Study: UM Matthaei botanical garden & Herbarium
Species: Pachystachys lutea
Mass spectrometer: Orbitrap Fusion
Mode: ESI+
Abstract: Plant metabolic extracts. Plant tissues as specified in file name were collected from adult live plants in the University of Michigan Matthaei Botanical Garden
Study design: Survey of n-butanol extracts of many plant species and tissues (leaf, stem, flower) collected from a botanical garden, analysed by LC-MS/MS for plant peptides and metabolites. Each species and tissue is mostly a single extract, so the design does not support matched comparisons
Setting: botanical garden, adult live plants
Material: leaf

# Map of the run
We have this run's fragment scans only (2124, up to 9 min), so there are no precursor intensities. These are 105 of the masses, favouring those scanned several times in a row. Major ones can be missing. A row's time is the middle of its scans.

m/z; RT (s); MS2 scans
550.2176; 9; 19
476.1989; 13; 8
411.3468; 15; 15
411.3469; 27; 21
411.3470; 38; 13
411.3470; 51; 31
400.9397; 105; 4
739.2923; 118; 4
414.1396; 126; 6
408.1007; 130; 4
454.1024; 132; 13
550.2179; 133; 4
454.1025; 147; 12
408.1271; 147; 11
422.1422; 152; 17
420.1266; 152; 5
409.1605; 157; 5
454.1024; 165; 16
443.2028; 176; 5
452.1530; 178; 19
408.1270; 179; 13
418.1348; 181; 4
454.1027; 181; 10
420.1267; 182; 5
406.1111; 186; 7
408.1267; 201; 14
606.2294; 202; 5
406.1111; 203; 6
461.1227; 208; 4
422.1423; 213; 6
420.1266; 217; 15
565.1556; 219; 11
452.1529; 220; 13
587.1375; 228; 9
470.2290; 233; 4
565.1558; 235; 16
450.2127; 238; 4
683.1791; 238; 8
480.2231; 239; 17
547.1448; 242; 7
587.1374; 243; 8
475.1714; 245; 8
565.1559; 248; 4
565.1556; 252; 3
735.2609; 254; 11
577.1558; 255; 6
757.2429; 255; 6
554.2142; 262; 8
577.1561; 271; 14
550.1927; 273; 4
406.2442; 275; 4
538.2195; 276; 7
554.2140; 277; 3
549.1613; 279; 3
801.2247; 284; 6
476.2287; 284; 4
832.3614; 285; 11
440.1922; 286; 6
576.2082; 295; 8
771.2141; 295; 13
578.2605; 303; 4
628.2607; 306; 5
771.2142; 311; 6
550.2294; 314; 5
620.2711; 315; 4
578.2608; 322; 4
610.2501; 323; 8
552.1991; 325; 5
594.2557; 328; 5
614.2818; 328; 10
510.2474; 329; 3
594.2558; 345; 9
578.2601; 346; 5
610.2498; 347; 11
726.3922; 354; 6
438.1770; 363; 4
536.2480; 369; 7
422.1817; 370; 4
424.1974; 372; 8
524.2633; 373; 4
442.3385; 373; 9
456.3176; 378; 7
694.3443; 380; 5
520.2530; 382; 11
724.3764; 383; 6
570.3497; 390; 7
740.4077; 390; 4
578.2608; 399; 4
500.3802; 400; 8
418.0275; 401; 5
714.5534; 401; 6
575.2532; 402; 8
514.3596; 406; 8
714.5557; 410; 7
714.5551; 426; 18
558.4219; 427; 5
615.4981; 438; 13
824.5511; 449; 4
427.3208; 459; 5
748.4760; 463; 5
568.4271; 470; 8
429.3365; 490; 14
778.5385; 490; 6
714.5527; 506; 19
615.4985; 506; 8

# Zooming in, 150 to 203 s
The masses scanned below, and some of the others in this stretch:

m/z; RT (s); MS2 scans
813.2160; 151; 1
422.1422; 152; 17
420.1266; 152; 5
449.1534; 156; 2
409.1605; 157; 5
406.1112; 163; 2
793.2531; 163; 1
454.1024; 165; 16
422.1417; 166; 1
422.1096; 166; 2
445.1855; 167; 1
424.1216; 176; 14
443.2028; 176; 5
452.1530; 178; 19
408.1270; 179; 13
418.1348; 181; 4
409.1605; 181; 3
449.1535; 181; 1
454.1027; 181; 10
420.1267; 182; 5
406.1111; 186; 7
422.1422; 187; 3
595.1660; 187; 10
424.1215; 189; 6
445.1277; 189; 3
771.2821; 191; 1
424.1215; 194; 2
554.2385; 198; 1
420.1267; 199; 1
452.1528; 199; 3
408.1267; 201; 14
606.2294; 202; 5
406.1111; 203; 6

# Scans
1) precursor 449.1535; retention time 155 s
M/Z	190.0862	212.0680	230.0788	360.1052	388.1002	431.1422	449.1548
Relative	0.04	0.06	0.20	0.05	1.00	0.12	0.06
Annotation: Precursor loses H2O to 431.1422.

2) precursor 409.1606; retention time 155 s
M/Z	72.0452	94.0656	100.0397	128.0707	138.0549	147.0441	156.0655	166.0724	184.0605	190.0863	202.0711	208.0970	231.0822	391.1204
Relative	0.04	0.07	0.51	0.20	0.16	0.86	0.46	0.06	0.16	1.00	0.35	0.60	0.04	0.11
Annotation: Low-mass fragments fit 156.0655 C7H10NO3+, 138.0549 C7H8NO2+, 128.0707 C6H10NO2+, 100.0397 C4H6NO2+, 94.0656 C6H8N+. Tentative formulas, best first: C19H25N2O8+, score 0.67. Top candidate: [M+H]+ of C19H24N2O8.

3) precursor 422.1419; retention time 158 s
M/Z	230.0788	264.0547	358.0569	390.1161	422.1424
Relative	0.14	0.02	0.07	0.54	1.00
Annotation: Precursor loses CH4O to 390.1161. C18H25NNaO9+; most likely C18H25NO9 as [M+Na]+. No structure assigned. (p = 0.82)

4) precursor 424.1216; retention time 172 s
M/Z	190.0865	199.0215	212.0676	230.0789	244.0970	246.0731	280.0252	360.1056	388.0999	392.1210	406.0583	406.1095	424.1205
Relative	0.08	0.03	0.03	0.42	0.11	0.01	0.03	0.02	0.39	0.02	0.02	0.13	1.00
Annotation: Precursor loses 2 H2O to 388.0999. C17H23NNaO10+; most likely C17H23NO10 as [M+Na]+. No structure assigned. (p = 0.87)

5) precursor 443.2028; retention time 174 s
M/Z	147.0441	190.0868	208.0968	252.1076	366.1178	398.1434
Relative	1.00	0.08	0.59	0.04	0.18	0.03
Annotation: Tentative composition C20H31N2O9+. (p = 0.58)

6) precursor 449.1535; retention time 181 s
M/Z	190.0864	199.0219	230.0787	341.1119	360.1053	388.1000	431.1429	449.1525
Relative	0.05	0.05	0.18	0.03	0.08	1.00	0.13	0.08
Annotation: Precursor loses H2O to 431.1429. Tentative composition C19H26N2NaO9+. Another ion of the same compound would help confirm this. (p = 0.78)

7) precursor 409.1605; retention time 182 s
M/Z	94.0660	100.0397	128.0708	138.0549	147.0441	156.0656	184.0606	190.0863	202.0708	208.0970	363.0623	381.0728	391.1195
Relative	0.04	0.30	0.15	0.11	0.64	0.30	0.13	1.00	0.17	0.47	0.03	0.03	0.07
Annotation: Low-mass fragments fit 156.0656 C7H10NO3+, 138.0549 C7H8NO2+, 128.0708 C6H10NO2+, 100.0397 C4H6NO2+. Tentative formulas, best first: C19H25N2O8+, score 0.68. Top candidate: [M+H]+ of C19H24N2O8.

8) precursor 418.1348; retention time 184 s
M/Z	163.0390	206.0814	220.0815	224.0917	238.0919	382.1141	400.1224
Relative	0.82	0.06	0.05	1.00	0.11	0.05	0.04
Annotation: Tentative composition C17H24NO11+. (p = 0.78)

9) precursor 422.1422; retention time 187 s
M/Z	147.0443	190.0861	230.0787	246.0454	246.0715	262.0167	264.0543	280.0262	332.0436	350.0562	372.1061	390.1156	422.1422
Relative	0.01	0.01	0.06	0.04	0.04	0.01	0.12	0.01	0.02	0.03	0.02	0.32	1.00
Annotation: Precursor loses CH4O to 390.1156. C18H25NNaO9+; most likely C18H25NO9 as [M+Na]+. No structure assigned. (p = 0.77)

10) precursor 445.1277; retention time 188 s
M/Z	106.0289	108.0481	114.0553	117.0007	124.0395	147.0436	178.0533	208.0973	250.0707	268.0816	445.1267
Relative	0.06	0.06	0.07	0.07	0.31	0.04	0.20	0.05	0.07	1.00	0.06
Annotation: Low-mass fragments fit 124.0395 C6H6NO2+, 114.0553 C5H8NO2+. Tentative formulas, best first: C18H25N2O9S+, score 0.77. Top candidate: [M+H]+ of C18H24N2O9S.

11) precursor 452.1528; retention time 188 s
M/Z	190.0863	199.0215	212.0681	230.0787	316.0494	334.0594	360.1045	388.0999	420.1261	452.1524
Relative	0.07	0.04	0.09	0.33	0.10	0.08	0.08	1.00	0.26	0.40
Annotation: Precursor loses CH4O to 420.1261. Tentative formulas, best first: C17H30N3O7S2+, score 0.19.

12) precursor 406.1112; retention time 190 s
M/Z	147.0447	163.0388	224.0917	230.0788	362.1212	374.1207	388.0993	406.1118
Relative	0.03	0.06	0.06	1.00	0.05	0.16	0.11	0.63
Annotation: C17H21NNaO9+; most likely C17H21NO9 as [M+Na]+. No structure assigned. (p = 0.94).
Structure candidates for C17H21NO9 [M+Na]+, most likely first:
  16% O=C(C=Cc1ccc(O)cc1)NCCOC1OC(C(=O)O)C(O)C(O)C1O (in silico)
  10% CC(C(=O)c1ccc(C(=O)O)cc1)N(C)C1OC(C(=O)O)C(O)C(O)C1O
  74% not listed

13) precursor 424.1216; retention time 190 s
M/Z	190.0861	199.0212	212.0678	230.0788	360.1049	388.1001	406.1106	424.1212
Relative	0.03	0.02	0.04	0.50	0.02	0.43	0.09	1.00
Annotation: C17H23NNaO10+; most likely C17H23NO10 as [M+Na]+. No structure assigned. (p = 0.88)

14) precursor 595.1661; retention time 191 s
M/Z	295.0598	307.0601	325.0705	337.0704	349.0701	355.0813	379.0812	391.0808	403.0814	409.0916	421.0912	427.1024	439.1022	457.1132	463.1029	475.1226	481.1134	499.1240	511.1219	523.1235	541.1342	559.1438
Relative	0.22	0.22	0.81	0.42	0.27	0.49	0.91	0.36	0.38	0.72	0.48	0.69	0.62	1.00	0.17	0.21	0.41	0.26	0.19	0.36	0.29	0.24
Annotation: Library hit: Vicenin 2; C27H30O15; [M+H]+; OCC1OC(c2c(O)c(C3OC(CO)C(O)C(O)C3O)c3oc(-c4ccc(O)cc4)cc(=O)c3c2O)C(O)C(O)C1O.

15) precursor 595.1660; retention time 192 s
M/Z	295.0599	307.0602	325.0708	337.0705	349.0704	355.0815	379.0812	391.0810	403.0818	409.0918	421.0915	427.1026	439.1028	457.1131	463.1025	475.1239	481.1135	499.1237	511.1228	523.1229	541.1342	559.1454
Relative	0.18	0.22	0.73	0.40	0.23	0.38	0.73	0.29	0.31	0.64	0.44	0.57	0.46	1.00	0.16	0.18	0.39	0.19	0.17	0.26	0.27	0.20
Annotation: Putatively Vicenin 2 (C27H30O15, [M+H]+): O=c1cc(-c2ccc(O)cc2)oc2c(C3OC(CO)C(O)C(O)C3O)c(O)c(C3OC(CO)C(O)C(O)C3O)c(O)c12

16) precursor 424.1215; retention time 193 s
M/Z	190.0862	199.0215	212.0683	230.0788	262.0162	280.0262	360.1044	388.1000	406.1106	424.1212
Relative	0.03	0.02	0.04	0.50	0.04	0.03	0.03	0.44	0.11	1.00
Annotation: C17H23NNaO10+; most likely C17H23NO10 as [M+Na]+. No structure assigned. (p = 0.88)

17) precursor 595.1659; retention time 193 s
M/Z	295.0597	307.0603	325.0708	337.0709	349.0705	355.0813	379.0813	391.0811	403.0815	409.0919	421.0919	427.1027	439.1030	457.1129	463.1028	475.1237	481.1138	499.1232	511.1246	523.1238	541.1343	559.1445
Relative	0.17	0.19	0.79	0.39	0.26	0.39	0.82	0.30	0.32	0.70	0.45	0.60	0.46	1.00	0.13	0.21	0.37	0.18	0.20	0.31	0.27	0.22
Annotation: [M+H]+, C27H30O15, O=c1cc(-c2ccc(O)cc2)oc2c(C3OC(CO)C(O)C(O)C3O)c(O)c(C3OC(CO)C(O)C(O)C3O)c(O)c12, Vicenin 2 [level 2]

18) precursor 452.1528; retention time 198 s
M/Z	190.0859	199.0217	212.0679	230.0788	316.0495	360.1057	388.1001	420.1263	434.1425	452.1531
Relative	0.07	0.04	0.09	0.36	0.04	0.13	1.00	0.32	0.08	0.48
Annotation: Formula C19H27NO10 ([M+Na]+), rings plus double bonds: 7. No structure assigned.

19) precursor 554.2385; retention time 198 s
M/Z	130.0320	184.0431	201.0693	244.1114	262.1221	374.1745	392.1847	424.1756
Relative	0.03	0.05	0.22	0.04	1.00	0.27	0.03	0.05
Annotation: Precursor loses C6H12O6 to 374.1745. Tentative formulas, best first: C22H40N3O11S+, score 0.08.

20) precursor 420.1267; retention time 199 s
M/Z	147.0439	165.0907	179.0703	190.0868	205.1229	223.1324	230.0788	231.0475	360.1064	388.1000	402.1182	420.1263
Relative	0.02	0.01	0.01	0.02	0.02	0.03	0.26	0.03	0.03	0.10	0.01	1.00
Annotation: Precursor loses CH4O to 388.1000, C2H4O2 to 360.1064. C18H23NNaO9+; most likely C18H23NO9 as [M+Na]+. No structure assigned. (p = 0.83)

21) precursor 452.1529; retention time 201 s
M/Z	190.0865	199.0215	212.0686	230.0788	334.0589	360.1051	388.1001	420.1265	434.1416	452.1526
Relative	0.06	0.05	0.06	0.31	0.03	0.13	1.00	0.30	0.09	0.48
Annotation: Ion C19H27NNaO10+; neutral C19H27NO10, RDBE 7; structure open.

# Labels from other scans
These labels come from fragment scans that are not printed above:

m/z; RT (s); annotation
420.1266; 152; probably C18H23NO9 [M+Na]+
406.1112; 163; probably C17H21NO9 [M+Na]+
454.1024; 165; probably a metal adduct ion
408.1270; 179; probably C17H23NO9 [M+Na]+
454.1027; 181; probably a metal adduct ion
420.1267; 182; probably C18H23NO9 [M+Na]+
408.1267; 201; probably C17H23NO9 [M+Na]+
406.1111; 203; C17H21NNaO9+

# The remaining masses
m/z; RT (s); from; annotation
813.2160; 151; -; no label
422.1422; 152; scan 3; probably C18H25NO9 [M+Na]+
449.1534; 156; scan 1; no label
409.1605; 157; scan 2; no label
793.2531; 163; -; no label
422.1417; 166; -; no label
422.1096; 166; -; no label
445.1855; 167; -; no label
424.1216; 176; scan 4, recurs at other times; probably C17H23NO10 [M+Na]+ (perhaps background, or a peak's tail)
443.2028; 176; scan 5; tentatively C20H31N2O9+
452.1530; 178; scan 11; no label
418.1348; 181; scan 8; tentatively C17H24NO11+
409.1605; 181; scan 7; no label
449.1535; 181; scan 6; tentatively C19H26N2NaO9+
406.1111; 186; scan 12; probably C17H21NO9 [M+Na]+
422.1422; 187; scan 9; probably C18H25NO9 [M+Na]+
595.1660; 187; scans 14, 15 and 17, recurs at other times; putatively Vicenin 2, C27H30O15 [M+H]+ (perhaps background, or a peak's tail)
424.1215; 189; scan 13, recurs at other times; probably C17H23NO10 [M+Na]+ (perhaps background, or a peak's tail)
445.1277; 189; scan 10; no label
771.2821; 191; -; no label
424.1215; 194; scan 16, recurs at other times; probably C17H23NO10 [M+Na]+ (perhaps background, or a peak's tail)
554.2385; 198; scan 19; no label
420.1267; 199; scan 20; probably C18H23NO9 [M+Na]+
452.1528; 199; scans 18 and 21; probably C19H27NO10 [M+Na]+
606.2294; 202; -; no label